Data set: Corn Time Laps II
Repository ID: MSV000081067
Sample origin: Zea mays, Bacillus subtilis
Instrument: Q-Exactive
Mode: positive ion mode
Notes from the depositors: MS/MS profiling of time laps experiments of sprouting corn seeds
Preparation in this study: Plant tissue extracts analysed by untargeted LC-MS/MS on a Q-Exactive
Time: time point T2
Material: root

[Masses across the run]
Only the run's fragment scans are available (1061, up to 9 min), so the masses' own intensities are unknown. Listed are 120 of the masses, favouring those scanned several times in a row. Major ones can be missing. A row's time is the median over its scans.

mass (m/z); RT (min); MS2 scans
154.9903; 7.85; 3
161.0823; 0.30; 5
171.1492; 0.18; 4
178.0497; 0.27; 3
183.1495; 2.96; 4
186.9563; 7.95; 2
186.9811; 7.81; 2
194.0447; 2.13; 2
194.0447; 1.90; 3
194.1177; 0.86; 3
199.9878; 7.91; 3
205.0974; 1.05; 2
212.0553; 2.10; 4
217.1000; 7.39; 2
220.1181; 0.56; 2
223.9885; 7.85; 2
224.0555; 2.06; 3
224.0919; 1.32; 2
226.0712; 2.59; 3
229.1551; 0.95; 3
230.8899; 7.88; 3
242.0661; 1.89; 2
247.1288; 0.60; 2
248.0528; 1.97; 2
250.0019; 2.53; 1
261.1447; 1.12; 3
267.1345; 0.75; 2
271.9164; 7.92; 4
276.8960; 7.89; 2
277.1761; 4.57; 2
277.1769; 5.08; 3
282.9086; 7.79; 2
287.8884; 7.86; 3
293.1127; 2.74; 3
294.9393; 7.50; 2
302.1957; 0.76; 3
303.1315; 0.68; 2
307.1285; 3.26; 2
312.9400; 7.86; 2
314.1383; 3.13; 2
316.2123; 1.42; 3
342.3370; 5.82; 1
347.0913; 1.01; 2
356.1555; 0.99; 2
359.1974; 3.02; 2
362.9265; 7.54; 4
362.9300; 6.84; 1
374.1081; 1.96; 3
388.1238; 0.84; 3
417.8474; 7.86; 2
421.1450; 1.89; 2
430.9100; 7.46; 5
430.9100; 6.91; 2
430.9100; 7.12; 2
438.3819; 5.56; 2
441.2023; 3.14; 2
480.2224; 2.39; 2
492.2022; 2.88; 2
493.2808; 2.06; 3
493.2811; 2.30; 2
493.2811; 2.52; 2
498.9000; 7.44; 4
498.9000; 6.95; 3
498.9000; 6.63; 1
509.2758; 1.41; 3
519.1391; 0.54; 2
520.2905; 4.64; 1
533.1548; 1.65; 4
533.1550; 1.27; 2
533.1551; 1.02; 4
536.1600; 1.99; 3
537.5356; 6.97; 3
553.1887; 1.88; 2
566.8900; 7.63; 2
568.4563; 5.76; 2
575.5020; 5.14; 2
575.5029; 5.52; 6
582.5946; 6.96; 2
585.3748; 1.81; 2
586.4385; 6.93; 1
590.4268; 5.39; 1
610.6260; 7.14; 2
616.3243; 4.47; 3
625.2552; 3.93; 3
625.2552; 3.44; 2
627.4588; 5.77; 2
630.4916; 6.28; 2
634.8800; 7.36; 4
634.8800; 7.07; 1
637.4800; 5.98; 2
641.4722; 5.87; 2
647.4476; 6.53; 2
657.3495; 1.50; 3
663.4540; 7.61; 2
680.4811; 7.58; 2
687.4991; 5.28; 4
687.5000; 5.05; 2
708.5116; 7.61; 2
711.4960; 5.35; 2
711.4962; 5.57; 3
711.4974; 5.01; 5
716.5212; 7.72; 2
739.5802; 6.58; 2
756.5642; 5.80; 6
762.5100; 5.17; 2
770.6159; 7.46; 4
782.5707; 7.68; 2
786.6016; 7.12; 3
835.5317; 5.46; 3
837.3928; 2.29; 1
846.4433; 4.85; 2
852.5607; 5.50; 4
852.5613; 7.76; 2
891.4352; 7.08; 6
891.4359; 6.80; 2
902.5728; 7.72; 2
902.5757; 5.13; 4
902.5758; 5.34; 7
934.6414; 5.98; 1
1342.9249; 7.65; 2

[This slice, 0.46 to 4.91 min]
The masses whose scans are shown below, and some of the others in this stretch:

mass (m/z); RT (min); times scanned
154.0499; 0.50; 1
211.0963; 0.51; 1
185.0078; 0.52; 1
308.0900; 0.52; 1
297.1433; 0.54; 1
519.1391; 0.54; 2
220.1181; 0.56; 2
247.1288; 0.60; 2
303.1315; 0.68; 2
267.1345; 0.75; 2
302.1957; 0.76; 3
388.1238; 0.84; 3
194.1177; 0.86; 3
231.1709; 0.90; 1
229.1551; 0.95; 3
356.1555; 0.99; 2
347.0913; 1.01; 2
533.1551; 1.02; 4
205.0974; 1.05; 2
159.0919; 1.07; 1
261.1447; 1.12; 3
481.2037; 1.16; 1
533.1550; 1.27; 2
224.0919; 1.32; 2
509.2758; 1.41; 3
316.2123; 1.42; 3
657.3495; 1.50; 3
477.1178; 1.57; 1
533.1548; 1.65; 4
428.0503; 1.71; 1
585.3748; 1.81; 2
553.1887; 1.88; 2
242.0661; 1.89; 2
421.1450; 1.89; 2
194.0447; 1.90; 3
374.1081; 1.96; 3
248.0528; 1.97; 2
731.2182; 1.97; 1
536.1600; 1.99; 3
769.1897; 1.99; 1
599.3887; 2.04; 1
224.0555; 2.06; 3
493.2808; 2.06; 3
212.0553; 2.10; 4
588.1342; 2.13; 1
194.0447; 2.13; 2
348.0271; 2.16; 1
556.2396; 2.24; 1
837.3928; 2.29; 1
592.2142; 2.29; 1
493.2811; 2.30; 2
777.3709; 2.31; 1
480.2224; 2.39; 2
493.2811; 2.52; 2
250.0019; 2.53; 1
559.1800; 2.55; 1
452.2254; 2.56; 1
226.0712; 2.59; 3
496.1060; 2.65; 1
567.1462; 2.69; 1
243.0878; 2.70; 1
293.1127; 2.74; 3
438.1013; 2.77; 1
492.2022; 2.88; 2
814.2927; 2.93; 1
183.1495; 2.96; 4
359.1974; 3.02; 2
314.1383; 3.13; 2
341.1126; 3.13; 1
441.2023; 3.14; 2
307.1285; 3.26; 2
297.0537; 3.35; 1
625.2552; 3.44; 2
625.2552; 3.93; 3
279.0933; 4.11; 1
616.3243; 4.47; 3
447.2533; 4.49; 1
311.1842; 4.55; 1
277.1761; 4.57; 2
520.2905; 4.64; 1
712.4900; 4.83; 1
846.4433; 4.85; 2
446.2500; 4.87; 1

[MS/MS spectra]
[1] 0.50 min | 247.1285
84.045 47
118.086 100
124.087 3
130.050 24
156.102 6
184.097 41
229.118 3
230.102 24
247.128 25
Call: [M+H]+ of C10H18N2O5, probably gamma-glutamylvaline, CC(C)C(NC(=O)CCC(N)C(=O)O)C(=O)O.
Candidates for C10H18N2O5 [M+H]+, with the chance of each: gamma-glutamylvaline, CC(C)C(NC(=O)CCC(N)C(=O)O)C(=O)O: 0.72 | 2-amino-5-[[(1S)-1-carboxybutyl]amino]-5-oxopentanoic acid, CCCC(NC(=O)CCC(N)C(=O)O)C(=O)O: 0.08 | something else: 0.20
Peak formulas, by exact mass: m/z 247.128 C10H19N2O5+ precursor | m/z 230.102 C10H16NO5+ | m/z 184.097 C9H14NO3+ | m/z 156.102 C8H14NO2+ | m/z 130.050 C5H8NO3+ (*C(=O)CCC(N)C(=O)O) | m/z 118.086 C5H12NO2+ (*NC(C(=O)O)C(C)C) | m/z 84.045 C4H6NO+

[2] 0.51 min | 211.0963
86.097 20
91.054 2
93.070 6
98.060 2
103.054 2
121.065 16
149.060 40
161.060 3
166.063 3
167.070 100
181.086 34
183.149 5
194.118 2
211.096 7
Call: Precursor loses CH2O to 181.086. Small ions: 121.065 C8H9O+, 93.070 C7H9+.

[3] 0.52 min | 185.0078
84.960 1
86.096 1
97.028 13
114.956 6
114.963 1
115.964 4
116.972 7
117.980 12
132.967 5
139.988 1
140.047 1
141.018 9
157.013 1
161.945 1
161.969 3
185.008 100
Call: [M+H]+ of C7H4O6, probably Chelidonic acid, O=C(O)c1cc(=O)cc(C(=O)O)o1.

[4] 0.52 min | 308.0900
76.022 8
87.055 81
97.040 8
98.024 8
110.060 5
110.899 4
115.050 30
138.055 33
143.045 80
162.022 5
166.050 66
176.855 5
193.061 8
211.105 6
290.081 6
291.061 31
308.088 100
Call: Formula candidates: C10H18N3O6S+ 0.83. If right, neutral C10H17N3O6S, [M+H]+. Assuming C10H18N3O6S+: assigned ions: 290.081 C10H16N3O5S+, 193.061 C9H9N2O3+, 166.050 C8H8NO3+, 162.022 C5H8NO3S+, 143.045 C5H7N2O3+, 138.055 C7H8NO2+, 115.050 C4H7N2O2+, 110.060 C6H8NO+, 98.024 C4H4NO2+, 97.040 C4H5N2O+, 87.055 C3H7N2O+, 76.022 C2H6NS+.

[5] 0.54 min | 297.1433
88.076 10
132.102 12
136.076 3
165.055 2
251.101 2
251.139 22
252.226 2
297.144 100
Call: Formula candidates: C14H21N2O5+ 0.68. If right, neutral C14H20N2O5, [M+H]+. Assuming C14H21N2O5+: fragments: 251.139 C13H19N2O3+, 165.055 C9H9O3+, 136.076 C8H10NO+, 132.102 C6H14NO2+, 88.076 C4H10NO+.

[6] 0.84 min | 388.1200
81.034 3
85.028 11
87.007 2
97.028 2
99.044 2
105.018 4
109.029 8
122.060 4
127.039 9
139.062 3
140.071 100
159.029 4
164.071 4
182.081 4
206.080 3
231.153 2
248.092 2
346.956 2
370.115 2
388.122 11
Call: Formula candidates: C20H19FNO6+ 0.15; C14H23NNaO10+ 0.14. Small ions: 140.071 C7H10NO2+, 127.039 C6H7O3+, 109.029 C6H5O2+, 85.028 C4H5O2+.

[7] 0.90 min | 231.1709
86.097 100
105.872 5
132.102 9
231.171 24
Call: Best ion formula, uncertain: C11H23N2O3+. Likely class: Carboxylic acids and derivatives.
Candidates for C11H22N2O3 [M+H]+, with the chance of each: 2-(3-isobutylureido)-3-methylpentanoic acid, CCC(C)C(NC(=O)NCC(C)C)C(=O)O: 0.10 | 2-(butylcarbamoylamino)-4-methylpentanoic acid, CCCCNC(=O)NC(CC(C)C)C(=O)O: 0.04 | something else: 0.86
Peak formulas, by exact mass: m/z 231.171 C11H23N2O3+ precursor | m/z 132.102 C6H14NO2+ | m/z 86.097 C5H12N+

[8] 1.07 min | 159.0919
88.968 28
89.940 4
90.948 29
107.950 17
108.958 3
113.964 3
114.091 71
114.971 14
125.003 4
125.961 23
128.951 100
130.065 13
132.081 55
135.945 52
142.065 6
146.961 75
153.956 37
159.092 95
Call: Composition C10H11N2+; not identified further. Much of the strong signal is not assigned to this ion.

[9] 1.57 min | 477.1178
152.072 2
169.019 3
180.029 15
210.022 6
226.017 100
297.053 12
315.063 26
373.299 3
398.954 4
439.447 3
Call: Likely formula C18H24N2O11S ([M+H]+, ion C18H25N2O11S+).
Peak formulas, by exact mass: m/z 297.053 C12H13N2O5S+ | m/z 226.017 C9H8NO4S+ | m/z 210.022 C9H8NO3S+ | m/z 180.029 C8H6NO4+

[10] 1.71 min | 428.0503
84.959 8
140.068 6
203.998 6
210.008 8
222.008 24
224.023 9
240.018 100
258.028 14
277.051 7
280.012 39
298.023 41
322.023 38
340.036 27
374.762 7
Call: Formula candidates: C19H16ClNNaO7+ 0.20.

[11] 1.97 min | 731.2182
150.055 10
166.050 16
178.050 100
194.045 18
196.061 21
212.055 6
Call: Formula candidates: C48H31N2O6+ 0.29.

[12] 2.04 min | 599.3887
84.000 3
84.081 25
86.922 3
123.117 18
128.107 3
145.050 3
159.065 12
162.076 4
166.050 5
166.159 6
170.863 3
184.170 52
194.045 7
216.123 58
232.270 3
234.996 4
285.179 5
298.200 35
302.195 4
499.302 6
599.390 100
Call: Small ions: 166.159 C11H20N+, 162.076 C6H12NO4+, 159.065 C7H11O4+, 128.107 C7H14NO+, 123.117 C9H15+, 84.081 C5H10N+. Often a marker: 84.081 (lysine or pipecolate immonium); isomers are possible.

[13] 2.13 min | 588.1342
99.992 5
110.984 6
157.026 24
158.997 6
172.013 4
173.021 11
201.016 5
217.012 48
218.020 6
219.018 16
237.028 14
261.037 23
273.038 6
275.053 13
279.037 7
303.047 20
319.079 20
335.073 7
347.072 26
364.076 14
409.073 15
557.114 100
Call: Likely formula C22H31NO15 ([M+K]+, ion C22H31KNO15+). This ion alone may not settle the call.
Peak formulas, by exact mass: m/z 557.114 C21H28KNO14+• | m/z 409.073 C13H22KO12+ | m/z 335.073 C11H20KO9+ | m/z 319.079 C11H20KO8+ | m/z 303.047 C10H16KO8+ | m/z 275.053 C9H16KO7+ | m/z 273.038 C9H14KO7+ | m/z 261.037 C8H14KO7+ | m/z 217.012 C6H10KO6+ | m/z 201.016 C6H10KO5+ | m/z 173.021 C5H10KO4+ | m/z 157.026 C5H10KO3+ | m/z 110.984 C3H4KO2+

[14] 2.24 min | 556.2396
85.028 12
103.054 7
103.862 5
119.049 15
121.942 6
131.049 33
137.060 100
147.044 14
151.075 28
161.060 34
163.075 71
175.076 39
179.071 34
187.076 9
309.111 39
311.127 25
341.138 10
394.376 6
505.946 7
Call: Tentatively COc1cc(C(OC2OC(CO)C(O)C(O)C2O)C(CO)Oc2ccc(C=CCO)cc2OC)ccc1O or a related isomer (C26H34O12, [M+NH4]+).
Peak formulas, by exact mass: m/z 187.076 C12H11O2+ | m/z 179.071 C10H11O3+ | m/z 175.076 C11H11O2+ | m/z 163.075 C10H11O2+ | m/z 161.060 C10H9O2+ | m/z 151.075 C9H11O2+ | m/z 147.044 C9H7O2+ | m/z 137.060 C8H9O2+ | m/z 131.049 C9H7O+ | m/z 119.049 C8H7O+ | m/z 103.054 C8H7+ | m/z 85.028 C4H5O2+

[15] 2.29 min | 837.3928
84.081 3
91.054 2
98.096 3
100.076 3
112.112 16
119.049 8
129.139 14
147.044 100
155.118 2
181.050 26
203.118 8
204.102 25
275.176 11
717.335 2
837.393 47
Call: Small ions: 129.139 C7H17N2+, 112.112 C7H14N+.

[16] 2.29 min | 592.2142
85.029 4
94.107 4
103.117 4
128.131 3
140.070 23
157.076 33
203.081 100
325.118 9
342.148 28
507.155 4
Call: Formula candidates: C27H34N3O12+ 0.28. Small ions: 157.076 C10H9N2+.

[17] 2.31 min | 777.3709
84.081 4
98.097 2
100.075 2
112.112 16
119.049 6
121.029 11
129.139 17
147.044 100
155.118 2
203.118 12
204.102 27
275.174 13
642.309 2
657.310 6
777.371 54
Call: Small ions: 129.139 C7H17N2+, 112.112 C7H14N+.

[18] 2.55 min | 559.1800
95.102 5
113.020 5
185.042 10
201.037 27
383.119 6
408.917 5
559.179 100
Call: Best ion formula, uncertain: C26H32NaO12+.
Peak formulas, by exact mass: m/z 559.179 C26H32NaO12+ precursor | m/z 383.119 C14H23O12+ | m/z 201.037 C6H10NaO6+ | m/z 185.042 C6H10NaO5+ | m/z 113.020 C3H6NaO3+

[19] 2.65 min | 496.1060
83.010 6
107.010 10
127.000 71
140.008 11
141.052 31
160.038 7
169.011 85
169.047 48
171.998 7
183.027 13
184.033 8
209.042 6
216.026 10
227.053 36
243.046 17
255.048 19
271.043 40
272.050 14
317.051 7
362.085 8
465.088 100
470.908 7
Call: Likely formula C19H23NO13 ([M+Na]+, ion C19H23NNaO13+). This ion alone may not settle the call.
Peak formulas, by exact mass: m/z 465.088 C18H20NNaO12+• | m/z 362.085 C15H17NNaO8+ | m/z 317.051 C12H13O10+ | m/z 271.043 C9H12NaO8+ | m/z 255.048 C9H12NaO7+ | m/z 227.053 C8H12NaO6+ | m/z 216.026 C9H7NNaO4+ | m/z 209.042 C8H10NaO5+ | m/z 183.027 C6H8NaO5+ | m/z 169.047 C6H10NaO4+ | m/z 169.011 C5H6NaO5+ | m/z 160.038 C7H7NNaO2+ | m/z 141.052 C5H10NaO3+ | m/z 127.000 C3H4NaO4+ | m/z 107.010 C4H4NaO2+ | m/z 83.010 C2H4NaO2+

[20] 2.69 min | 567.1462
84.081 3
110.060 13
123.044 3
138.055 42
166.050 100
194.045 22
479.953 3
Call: Formula candidates: C24H27N2O14+ 0.55. Assuming C24H27N2O14+: fragment formulas: 194.045 C9H8NO4+, 166.050 C8H8NO3+, 138.055 C7H8NO2+, 110.060 C6H8NO+.

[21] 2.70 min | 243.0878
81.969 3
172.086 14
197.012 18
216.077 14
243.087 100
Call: Best ion formula, uncertain: C12H11N4O2+.
Peak formulas, by exact mass: m/z 243.087 C12H11N4O2+ precursor | m/z 216.077 C11H10N3O2+ | m/z 172.086 C10H10N3+

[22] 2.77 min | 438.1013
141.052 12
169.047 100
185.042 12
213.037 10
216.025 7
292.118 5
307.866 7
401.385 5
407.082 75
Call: Likely formula C17H21NO11 ([M+Na]+, ion C17H21NNaO11+). This ion alone may not settle the call.
Peak formulas, by exact mass: m/z 407.082 C16H18NNaO10+• | m/z 292.118 C15H18NO5+ | m/z 213.037 C7H10NaO6+ | m/z 185.042 C6H10NaO5+ | m/z 169.047 C6H10NaO4+ | m/z 141.052 C5H10NaO3+

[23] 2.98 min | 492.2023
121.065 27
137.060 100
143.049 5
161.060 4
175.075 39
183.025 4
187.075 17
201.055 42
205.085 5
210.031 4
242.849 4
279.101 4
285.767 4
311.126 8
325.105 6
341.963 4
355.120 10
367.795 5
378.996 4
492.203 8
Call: Best ion formula, uncertain: C28H30NO7+.
Peak formulas, by exact mass: m/z 492.203 C28H30NO7+ precursor | m/z 205.085 C12H13O3+ | m/z 201.055 C12H9O3+ | m/z 187.075 C12H11O2+ | m/z 175.075 C11H11O2+ | m/z 161.060 C10H9O2+ | m/z 143.049 C10H7O+ | m/z 137.060 C8H9O2+ | m/z 121.065 C8H9O+

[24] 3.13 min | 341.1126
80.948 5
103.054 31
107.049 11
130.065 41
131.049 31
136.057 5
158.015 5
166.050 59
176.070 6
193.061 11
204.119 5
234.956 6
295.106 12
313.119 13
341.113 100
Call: Best ion formula, uncertain: C18H17N2O5+.
Peak formulas, by exact mass: m/z 341.113 C18H17N2O5+ precursor | m/z 313.119 C17H17N2O4+ | m/z 193.061 C9H9N2O3+ | m/z 176.070 C10H10NO2+ | m/z 166.050 C8H8NO3+ | m/z 131.049 C9H7O+ | m/z 130.065 C9H8N+ | m/z 107.049 C7H7O+ | m/z 103.054 C8H7+

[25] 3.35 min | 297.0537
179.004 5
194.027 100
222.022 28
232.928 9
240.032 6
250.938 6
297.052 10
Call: Best ion formula, uncertain: C12H13N2O5S+.
Peak formulas, by exact mass: m/z 297.052 C12H13N2O5S+ precursor | m/z 240.032 C10H10NO4S+ | m/z 222.022 C10H8NO3S+ | m/z 194.027 C9H8NO2S+

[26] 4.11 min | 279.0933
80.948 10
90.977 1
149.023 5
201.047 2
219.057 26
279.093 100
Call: Composition C18H16OP+; not identified further.

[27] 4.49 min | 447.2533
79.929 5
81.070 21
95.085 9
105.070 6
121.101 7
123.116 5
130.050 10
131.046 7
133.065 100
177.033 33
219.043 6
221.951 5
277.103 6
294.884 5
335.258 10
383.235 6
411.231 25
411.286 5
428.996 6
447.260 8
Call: Precursor loses 2 H2O to 411.231. Small ions: 130.050 C5H8NO3+, 123.116 C9H15+, 121.101 C9H13+, 105.070 C8H9+, 95.085 C7H11+, 81.070 C6H9+.

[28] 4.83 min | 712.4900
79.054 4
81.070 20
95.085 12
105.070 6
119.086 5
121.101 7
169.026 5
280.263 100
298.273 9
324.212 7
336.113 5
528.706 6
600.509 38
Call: Best ion formula, uncertain: C39H71NO8P+. Likely class: Glycerophospholipids.
Candidates for C39H70NO8P [M+H]+, with the chance of each: CCC=CCC=CCC=CCCCCCCCC(=O)OCC(O)COP(=O)(O)OCCNC(=O)CCCCCCCC=CCCCCCC: 0.34 | something else: 0.66
Peak formulas, by exact mass: m/z 298.273 C18H36NO2+ | m/z 280.263 C18H34NO+ | m/z 169.026 C4H10O5P+ | m/z 121.101 C9H13+ | m/z 119.086 C9H11+ | m/z 105.070 C8H9+ | m/z 95.085 C7H11+ | m/z 81.070 C6H9+ | m/z 79.054 C6H7+

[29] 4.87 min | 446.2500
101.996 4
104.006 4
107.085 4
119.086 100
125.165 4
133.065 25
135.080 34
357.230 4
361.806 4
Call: Small ions: 135.080 C9H11O+, 119.086 C9H11+.

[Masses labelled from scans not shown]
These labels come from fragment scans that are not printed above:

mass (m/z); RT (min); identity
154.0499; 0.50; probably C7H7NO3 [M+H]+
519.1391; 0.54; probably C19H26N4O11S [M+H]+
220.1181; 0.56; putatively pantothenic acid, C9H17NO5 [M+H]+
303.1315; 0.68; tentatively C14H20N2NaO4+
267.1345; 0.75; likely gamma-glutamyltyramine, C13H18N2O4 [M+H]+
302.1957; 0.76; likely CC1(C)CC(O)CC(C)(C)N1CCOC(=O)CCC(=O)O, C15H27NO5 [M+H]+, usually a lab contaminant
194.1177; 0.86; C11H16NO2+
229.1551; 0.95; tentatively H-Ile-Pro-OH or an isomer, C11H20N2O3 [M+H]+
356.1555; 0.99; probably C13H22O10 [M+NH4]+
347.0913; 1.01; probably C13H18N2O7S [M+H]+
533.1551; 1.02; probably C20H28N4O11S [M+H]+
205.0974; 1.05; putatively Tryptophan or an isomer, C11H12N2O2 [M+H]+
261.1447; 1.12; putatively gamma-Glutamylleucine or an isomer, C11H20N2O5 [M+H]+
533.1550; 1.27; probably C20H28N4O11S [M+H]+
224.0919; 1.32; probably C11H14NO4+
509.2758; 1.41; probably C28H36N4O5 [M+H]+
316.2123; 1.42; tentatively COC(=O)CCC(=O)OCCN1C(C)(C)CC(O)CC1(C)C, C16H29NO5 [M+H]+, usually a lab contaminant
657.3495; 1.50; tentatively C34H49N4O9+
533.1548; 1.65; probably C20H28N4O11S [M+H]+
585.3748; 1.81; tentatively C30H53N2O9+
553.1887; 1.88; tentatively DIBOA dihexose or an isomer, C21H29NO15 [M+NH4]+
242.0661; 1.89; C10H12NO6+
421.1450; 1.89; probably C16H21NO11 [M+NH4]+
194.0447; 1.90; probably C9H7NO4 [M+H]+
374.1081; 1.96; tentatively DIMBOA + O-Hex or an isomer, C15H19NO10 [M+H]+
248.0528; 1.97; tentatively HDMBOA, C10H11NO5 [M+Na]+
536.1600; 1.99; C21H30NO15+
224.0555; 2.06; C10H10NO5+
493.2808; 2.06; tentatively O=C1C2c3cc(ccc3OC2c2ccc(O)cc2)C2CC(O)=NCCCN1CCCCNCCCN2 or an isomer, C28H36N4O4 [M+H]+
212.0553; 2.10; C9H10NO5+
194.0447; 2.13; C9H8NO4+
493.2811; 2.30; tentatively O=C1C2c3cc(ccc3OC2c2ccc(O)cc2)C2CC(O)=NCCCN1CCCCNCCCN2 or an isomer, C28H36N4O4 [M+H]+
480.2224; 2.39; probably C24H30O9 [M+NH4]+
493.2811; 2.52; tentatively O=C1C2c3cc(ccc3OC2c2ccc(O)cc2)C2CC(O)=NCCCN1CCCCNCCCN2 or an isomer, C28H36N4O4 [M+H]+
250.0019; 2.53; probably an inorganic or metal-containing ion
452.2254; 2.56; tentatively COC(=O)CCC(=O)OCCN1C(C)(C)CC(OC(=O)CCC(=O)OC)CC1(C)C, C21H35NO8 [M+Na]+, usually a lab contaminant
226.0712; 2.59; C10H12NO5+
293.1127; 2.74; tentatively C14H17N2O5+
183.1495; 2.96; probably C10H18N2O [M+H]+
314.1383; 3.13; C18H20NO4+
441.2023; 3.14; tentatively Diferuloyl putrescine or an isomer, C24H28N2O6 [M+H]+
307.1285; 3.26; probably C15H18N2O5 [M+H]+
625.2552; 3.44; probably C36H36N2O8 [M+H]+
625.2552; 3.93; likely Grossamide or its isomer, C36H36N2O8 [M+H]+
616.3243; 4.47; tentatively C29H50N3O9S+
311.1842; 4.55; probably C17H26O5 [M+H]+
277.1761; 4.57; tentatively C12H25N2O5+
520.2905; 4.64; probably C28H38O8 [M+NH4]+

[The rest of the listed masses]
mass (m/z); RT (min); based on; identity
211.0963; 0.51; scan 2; no label
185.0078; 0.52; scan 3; likely Chelidonic acid, C7H4O6 [M+H]+
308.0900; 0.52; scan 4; no label
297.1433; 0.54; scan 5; no label
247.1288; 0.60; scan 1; likely gamma-glutamylvaline, C10H18N2O5 [M+H]+
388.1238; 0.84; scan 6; no label
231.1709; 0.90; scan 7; tentatively C11H23N2O3+
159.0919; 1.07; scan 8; probably C10H11N2+ (the spectrum may be mixed)
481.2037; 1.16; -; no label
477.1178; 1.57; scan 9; probably C18H24N2O11S [M+H]+
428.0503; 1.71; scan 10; no label
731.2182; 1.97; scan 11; no label
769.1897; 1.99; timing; probably [2M+Na]+ of the molecule that gives 374.1081 (tentatively DIMBOA + O-Hex or an isomer)
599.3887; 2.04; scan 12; no label
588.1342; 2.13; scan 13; probably C22H31NO15 [M+K]+
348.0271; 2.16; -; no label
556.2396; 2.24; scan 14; tentatively COc1cc(C(OC2OC(CO)C(O)C(O)C2O)C(CO)Oc2ccc(C=CCO)cc2OC)ccc1O or an isomer, C26H34O12 [M+NH4]+
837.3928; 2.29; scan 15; no label
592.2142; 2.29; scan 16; no label
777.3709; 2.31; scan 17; no label
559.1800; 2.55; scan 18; tentatively C26H32NaO12+
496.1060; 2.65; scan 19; probably C19H23NO13 [M+Na]+
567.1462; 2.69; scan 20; no label
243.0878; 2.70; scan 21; tentatively C12H11N4O2+
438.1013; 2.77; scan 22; probably C17H21NO11 [M+Na]+
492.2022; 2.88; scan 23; tentatively C28H30NO7+
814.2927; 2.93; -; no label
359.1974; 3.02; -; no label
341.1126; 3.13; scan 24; tentatively C18H17N2O5+
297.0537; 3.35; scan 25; tentatively C12H13N2O5S+
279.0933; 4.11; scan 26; probably C18H16OP+
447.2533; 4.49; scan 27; no label
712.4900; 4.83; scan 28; tentatively C39H71NO8P+
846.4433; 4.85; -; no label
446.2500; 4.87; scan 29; no label

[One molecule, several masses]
- At 1.96 min, 2 masses probably come from one molecule, tentatively DIMBOA + O-Hex or an isomer (C15H19NO10): 374.1081 [M+H]+ and 769.1897 [2M+Na]+.